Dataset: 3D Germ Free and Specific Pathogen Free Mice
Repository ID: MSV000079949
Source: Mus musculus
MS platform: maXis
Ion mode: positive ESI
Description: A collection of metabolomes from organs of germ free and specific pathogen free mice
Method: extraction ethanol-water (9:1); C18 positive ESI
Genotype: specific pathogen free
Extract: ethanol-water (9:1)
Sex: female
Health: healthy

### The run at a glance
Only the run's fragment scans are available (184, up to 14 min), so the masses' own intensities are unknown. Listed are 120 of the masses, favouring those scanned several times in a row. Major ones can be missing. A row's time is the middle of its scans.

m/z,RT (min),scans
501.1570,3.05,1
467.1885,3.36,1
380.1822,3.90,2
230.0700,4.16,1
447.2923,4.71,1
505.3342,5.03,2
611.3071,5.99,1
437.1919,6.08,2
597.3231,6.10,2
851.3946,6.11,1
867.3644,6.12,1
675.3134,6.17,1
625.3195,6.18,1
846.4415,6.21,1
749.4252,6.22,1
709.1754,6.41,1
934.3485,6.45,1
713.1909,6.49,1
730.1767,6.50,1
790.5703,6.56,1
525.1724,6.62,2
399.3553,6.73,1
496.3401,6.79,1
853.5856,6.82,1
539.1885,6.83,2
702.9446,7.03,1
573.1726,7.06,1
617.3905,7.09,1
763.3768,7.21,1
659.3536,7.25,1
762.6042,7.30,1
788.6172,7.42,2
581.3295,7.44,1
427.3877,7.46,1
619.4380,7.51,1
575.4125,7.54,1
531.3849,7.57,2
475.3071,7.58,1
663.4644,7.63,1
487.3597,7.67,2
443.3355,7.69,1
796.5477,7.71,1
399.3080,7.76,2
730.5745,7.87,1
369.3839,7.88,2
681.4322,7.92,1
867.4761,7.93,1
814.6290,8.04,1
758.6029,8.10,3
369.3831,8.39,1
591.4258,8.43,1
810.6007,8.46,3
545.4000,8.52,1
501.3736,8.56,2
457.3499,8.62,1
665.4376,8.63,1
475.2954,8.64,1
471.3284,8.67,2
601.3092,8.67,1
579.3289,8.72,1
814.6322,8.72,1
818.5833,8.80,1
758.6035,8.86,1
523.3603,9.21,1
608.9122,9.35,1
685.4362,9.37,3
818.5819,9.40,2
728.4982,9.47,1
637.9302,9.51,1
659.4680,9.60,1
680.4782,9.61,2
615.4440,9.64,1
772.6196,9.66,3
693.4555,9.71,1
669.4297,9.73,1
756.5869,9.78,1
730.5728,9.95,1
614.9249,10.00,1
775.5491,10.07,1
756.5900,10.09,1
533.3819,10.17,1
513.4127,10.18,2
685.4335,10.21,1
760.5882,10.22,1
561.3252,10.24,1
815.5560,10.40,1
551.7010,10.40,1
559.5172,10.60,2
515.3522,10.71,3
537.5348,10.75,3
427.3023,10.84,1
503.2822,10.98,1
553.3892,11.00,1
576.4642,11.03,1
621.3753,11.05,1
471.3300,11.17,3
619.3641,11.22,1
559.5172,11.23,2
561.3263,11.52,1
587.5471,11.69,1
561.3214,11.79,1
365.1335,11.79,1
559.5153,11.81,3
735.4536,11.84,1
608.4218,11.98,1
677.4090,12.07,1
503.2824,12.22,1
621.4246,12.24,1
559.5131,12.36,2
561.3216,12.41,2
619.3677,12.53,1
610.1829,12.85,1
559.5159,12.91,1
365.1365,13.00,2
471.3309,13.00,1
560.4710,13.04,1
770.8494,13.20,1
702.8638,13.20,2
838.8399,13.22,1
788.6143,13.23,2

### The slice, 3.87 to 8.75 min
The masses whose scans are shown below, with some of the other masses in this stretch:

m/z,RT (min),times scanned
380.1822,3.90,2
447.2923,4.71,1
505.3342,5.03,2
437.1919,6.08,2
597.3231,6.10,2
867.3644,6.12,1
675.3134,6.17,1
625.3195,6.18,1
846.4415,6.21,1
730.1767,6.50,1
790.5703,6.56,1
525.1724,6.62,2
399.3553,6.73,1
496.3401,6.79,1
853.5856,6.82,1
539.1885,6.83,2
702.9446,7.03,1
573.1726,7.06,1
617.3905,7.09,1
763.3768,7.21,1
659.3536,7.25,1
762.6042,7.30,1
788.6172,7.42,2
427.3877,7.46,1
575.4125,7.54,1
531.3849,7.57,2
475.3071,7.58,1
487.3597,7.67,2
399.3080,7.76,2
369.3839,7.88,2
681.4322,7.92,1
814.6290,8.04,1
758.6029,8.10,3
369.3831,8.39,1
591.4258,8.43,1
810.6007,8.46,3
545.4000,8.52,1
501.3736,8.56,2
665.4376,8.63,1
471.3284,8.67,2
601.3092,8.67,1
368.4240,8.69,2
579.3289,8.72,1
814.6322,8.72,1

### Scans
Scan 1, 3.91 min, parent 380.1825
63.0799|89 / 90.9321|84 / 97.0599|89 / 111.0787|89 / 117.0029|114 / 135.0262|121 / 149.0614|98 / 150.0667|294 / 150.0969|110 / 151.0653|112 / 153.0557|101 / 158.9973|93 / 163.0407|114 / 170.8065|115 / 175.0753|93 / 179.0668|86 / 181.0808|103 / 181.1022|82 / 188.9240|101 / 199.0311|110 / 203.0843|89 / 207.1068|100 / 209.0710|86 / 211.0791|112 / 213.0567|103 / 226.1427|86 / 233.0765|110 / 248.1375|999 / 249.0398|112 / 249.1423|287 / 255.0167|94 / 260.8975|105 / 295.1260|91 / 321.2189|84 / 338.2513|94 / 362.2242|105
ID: Ion formula probably C18H26N3O6+. This scan alone may not settle the call. (p = 0.76)

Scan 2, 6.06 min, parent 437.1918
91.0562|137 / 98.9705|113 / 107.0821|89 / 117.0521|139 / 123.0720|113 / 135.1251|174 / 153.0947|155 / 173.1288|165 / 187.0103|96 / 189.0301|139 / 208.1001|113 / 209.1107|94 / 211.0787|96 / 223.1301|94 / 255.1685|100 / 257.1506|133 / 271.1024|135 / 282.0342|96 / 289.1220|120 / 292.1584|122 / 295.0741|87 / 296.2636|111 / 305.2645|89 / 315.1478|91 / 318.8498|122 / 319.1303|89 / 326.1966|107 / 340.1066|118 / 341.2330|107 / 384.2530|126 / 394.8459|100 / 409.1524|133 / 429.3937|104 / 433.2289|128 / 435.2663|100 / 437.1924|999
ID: Ion formula probably C24H30NaO6+. This scan alone may not settle the call. Some main peaks are unassigned, so the spectrum may be mixed.

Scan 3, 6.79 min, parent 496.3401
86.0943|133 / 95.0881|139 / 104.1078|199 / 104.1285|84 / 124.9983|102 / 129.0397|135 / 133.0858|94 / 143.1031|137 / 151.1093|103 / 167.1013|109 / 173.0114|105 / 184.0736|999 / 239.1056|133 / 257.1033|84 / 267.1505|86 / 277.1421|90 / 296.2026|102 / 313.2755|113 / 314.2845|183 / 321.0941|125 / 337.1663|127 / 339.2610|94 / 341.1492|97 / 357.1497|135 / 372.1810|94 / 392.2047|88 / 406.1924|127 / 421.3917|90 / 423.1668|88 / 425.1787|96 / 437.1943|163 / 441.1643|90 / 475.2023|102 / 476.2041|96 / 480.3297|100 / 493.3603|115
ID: Peaks explained: 314.2845 C22H36N+, 313.2755 C19H37O3+, 184.0736 C5H15NO4P+, 104.1078 C5H14NO+. Lipid: LPC 16:0 (C24H50NO7P, [M+H]+).

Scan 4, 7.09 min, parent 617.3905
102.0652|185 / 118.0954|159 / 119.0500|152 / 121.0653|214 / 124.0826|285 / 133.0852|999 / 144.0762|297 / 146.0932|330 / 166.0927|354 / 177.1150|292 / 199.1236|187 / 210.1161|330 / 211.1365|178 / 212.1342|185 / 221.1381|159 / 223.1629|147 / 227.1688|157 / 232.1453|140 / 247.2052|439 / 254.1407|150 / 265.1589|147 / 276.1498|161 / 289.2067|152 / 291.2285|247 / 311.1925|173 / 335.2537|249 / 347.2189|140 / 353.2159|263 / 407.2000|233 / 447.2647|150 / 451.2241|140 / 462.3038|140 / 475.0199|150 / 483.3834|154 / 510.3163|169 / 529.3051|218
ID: By mass alone: 144.0762 C5H10N3O2+, 121.0653 C8H9O+, 102.0652 C3H8N3O+.

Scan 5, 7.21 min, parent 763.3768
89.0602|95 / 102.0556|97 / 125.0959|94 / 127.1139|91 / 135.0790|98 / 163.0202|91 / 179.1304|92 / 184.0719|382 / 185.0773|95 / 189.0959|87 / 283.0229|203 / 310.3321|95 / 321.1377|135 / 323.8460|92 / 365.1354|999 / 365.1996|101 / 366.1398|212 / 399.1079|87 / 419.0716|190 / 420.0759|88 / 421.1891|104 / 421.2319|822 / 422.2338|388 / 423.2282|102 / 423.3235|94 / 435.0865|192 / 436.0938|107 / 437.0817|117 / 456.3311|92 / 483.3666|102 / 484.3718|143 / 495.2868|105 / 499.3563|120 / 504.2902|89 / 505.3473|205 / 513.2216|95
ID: By mass alone: 102.0556 C4H8NO2+, 89.0602 C4H9O2+.

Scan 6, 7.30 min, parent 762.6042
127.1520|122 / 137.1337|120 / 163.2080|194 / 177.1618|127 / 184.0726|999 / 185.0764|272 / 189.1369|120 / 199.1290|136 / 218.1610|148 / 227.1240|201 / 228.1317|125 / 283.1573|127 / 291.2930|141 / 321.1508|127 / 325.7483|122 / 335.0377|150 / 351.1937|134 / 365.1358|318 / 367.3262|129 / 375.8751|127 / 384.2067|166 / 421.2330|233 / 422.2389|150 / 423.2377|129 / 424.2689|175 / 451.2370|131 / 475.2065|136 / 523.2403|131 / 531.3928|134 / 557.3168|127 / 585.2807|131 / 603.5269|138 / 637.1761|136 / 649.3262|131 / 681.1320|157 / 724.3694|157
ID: Assigned product ions: 365.1358 C15H26O8P+, 184.0726 C5H15NO4P+. PC 34:0, C42H84NO8P, [M+H]+; phosphatidylcholine by its class-specific fragments.

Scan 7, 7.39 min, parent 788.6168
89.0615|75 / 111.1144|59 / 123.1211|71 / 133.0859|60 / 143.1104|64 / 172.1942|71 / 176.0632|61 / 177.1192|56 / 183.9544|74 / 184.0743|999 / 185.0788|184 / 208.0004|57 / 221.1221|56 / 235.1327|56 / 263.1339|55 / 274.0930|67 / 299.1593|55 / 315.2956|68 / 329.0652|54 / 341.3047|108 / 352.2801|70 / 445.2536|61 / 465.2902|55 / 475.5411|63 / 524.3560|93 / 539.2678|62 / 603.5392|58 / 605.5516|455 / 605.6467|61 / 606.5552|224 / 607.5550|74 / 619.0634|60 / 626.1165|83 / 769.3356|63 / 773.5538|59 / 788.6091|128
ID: Assigned product ions: 605.5516 C39H73O4+, 341.3047 C21H41O3+, 208.0004 C5H7NO6P+, 184.0743 C5H15NO4P+. PC 36:1, C44H86NO8P, [M+H]+; phosphatidylcholine by its class-specific fragments.

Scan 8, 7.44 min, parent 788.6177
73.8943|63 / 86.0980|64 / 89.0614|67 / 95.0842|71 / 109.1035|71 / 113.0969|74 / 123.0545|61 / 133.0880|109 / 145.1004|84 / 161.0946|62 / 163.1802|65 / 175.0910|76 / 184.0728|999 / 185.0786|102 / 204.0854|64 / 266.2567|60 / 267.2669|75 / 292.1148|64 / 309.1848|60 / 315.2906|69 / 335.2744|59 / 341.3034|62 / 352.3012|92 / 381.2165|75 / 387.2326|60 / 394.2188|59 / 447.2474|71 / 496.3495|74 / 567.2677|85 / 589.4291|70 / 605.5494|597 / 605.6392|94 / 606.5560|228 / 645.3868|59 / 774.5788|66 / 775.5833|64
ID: Assigned ions: 606.5560 C35H77NO4P+, 605.5494 C39H73O4+, 352.3012 C25H38N+, 184.0728 C5H15NO4P+. PC 36:1, C44H86NO8P, [M+H]+; phosphatidylcholine by its class-specific fragments.

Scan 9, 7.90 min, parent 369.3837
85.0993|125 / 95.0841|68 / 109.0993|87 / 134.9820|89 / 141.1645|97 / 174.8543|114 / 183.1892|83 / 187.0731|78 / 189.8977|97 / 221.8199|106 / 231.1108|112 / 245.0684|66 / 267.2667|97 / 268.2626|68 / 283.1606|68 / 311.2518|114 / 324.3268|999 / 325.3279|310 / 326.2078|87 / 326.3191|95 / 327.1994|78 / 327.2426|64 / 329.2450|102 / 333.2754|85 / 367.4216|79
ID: Precursor loses C2H7N to 324.3268. Fragment formulas: 324.3268 C21H42NO+, 141.1645 C10H21+. Ion formula probably C23H49N2O+. (p = 0.85).
Ranked candidates for C23H48N2O [M+H]+: Stearamidopropyl dimethylamine, CCCCCCCCCCCCCCCCCC(=O)NCCCN(C)C 46%; N-[3-(dimethylamino)propyl]-16-methylheptadecanamide, CC(C)CCCCCCCCCCCCCCC(=O)NCCCN(C)C 10%; N-[1-(dimethylamino)propan-2-yl]octadecanamide, CCCCCCCCCCCCCCCCCC(=O)NC(C)CN(C)C 4%; none of these 40%

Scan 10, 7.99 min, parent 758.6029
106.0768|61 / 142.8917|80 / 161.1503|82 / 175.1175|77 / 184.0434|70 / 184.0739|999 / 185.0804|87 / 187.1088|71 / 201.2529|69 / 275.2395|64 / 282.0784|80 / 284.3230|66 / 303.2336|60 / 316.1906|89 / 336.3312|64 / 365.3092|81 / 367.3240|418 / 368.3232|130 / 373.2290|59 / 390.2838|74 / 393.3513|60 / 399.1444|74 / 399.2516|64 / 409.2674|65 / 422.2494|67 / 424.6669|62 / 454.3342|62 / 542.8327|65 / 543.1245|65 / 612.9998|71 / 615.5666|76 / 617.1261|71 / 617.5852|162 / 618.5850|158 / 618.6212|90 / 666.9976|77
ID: Precursor loses C2H8NO4P to 617.5852. Fragment formulas: 618.6212 C41H80NO2+, 618.5850 C40H76NO3+, 617.5852 C41H77O3+, 184.0739 C5H15NO4P+. Ion formula probably C43H85NO7P+. (p = 0.74) Class: Glycerophospholipids.

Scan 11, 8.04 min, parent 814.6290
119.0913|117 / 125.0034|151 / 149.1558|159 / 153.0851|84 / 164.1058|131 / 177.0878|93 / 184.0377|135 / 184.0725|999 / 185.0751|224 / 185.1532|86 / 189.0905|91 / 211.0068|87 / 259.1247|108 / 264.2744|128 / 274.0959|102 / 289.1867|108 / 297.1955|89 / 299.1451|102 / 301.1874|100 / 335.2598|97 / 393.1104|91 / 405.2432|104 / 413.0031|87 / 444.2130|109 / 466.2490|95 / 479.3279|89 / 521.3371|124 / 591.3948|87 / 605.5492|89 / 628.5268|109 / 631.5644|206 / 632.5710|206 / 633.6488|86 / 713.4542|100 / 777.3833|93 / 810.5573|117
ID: Peaks explained: 631.5644 C41H75O4+, 184.0725 C5H15NO4P+. Level 3: PC 38:2 | C46H88NO8P | [M+H]+.

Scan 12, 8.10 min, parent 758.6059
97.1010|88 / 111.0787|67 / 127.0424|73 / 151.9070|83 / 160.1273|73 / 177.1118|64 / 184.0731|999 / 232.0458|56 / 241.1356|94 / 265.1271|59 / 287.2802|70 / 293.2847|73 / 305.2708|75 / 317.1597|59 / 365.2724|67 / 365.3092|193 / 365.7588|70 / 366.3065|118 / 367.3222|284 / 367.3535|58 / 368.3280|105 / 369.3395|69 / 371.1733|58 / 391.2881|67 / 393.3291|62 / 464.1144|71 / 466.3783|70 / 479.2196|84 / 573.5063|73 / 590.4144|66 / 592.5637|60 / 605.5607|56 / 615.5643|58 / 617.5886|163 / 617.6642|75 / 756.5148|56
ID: Precursor loses C2H8NO4P to 617.5886. Fragments: 367.3222 C23H43O3+, 184.0731 C5H15NO4P+. Ion formula probably C43H85NO7P+. (p = 0.74)

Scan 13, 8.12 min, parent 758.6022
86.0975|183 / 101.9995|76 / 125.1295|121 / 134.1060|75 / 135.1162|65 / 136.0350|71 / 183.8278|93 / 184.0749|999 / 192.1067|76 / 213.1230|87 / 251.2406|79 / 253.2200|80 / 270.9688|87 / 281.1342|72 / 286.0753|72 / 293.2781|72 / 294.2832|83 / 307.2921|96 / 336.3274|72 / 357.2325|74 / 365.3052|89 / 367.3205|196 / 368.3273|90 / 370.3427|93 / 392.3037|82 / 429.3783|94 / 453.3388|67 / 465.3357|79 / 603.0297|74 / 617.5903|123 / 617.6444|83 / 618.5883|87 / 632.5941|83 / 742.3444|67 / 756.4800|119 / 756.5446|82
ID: Fragment formulas: 367.3205 C23H43O3+, 184.0749 C12H10NO+. Ion formula probably C43H85NO7P+. (p = 0.74) Class: Glycerophospholipids.

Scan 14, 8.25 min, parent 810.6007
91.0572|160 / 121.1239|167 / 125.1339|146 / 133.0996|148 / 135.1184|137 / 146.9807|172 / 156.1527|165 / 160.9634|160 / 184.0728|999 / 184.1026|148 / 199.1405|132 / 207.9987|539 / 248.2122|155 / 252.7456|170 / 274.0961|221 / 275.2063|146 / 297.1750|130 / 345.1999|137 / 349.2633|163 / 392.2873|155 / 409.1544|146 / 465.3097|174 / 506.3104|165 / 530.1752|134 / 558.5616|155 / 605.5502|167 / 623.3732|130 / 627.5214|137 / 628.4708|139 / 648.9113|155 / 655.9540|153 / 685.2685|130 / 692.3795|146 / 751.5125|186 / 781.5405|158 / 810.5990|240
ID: Fragment formulas: 605.5502 C39H73O4+, 184.0728 C5H15NO4P+. Likely formula C46H84NO8P ([M+H]+, ion C46H85NO8P+).

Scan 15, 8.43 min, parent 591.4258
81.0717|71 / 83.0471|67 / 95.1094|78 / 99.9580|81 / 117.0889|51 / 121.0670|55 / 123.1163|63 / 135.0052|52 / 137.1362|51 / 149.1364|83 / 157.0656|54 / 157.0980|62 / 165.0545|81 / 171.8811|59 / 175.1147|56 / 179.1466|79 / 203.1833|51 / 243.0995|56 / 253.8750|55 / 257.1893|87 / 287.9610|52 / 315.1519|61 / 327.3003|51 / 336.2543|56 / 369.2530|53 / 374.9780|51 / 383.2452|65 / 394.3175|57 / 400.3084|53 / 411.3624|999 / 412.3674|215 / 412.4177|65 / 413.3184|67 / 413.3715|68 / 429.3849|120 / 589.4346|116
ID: Assigned ions: 411.3624 C29H47O+, 383.2452 C21H35O6+, 257.1893 C18H25O+, 165.0545 C9H9O3+, 157.0656 C11H9O+, 123.1163 C9H15+. Ion formula C35H59O7+; adduct and structure open. (p = 0.95)

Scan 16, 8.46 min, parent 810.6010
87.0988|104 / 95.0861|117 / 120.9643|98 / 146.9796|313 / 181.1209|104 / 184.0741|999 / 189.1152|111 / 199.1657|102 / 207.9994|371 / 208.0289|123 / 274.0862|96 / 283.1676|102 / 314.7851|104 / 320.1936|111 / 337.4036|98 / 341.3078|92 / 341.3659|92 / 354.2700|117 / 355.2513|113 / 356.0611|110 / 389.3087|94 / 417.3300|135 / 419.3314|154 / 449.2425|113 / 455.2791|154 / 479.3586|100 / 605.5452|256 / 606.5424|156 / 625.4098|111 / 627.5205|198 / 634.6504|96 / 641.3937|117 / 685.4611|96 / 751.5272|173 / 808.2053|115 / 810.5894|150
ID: Precursor loses C3H9N to 751.5272. Fragment formulas: 751.5272 C43H76O8P+, 606.5424 C38H72NO4+, 419.3314 C30H43O+, 207.9994 C5H7NO6P+, 184.0741 C5H15NO4P+, 95.0861 C7H11+. Likely the lipid PC 38:4 (C46H84NO8P, [M+H]+). (p = 0.74)

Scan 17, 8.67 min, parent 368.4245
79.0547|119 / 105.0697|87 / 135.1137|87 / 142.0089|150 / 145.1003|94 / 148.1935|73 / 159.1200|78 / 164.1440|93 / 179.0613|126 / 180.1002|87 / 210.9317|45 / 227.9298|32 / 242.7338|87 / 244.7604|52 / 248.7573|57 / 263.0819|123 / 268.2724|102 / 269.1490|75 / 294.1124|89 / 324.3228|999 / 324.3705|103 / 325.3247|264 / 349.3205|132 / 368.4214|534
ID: By mass alone: 164.1440 C11H18N+, 145.1003 C11H13+, 105.0697 C8H9+, 79.0547 C6H7+.

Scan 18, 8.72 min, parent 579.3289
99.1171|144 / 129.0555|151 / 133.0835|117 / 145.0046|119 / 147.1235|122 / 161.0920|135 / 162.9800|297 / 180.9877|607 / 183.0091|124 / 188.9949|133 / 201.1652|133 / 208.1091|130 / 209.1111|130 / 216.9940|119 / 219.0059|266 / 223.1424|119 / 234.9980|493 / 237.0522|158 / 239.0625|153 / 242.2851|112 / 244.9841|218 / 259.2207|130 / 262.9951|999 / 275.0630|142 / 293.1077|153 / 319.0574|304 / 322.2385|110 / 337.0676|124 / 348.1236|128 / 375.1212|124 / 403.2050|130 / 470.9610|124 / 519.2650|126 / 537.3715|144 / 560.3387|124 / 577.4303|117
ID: By mass alone: 161.0920 C6H13N2O3+, 147.1235 C5H15N4O+, 129.0555 C6H9O3+, 99.1171 C7H15+.

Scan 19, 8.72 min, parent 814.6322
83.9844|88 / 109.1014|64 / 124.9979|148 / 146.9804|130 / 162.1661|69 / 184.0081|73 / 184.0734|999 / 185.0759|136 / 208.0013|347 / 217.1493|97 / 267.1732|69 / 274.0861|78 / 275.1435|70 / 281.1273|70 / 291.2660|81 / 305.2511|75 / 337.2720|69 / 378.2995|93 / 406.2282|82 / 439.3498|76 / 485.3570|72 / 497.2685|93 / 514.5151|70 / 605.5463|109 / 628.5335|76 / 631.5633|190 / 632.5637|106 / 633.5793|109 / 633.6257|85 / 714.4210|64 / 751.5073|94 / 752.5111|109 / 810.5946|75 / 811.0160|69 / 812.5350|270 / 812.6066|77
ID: Fragments: 208.0013 C5H7NO6P+, 184.0734 C5H15NO4P+. Likely formula C46H88NO8P ([M+H]+, ion C46H89NO8P+). (p = 0.86) Class: Glycerophospholipids.

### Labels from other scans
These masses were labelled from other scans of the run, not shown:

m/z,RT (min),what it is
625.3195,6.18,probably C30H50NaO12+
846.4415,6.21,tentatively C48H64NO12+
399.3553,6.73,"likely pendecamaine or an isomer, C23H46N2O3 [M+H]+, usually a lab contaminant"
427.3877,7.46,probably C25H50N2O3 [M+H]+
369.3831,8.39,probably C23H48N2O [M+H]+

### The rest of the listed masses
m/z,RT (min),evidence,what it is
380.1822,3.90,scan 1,tentatively C18H26N3O6+
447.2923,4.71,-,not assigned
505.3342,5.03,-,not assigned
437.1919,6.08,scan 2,tentatively C24H30NaO6+ (the spectrum may be mixed)
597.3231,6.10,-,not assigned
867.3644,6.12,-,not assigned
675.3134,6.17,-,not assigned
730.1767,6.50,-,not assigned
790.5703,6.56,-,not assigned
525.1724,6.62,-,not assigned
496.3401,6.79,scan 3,"LPC 16:0, C24H50NO7P [M+H]+"
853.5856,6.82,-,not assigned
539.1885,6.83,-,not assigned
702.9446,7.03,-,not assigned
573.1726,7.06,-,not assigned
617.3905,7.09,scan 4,not assigned
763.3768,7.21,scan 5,not assigned
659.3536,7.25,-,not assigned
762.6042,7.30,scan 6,"PC 34:0, C42H84NO8P [M+H]+"
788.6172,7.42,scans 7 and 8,"PC 36:1, C44H86NO8P [M+H]+"
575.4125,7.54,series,"probably a PEG-type polymer or detergent, one of a series 44.026 Da apart in neutral mass"
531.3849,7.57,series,"probably a PEG-type polymer or detergent, one of a series 44.026 Da apart in neutral mass"
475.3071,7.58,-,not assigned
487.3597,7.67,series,"probably a PEG-type polymer or detergent, one of a series 44.026 Da apart in neutral mass"
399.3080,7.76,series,"probably a PEG-type polymer or detergent, one of a series 44.026 Da apart in neutral mass"
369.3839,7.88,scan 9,tentatively C23H49N2O+
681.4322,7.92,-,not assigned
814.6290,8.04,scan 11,"PC 38:2, C46H88NO8P [M+H]+"
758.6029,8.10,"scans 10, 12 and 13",tentatively C43H85NO7P+
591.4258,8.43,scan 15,C35H59O7+
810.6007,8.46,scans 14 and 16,"likely PC 38:4, C46H84NO8P [M+H]+"
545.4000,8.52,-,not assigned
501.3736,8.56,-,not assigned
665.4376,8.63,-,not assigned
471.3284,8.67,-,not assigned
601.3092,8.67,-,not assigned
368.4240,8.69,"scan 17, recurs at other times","not assigned (perhaps background, or a peak's tail)"
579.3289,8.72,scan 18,not assigned
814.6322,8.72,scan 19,probably C46H88NO8P [M+H]+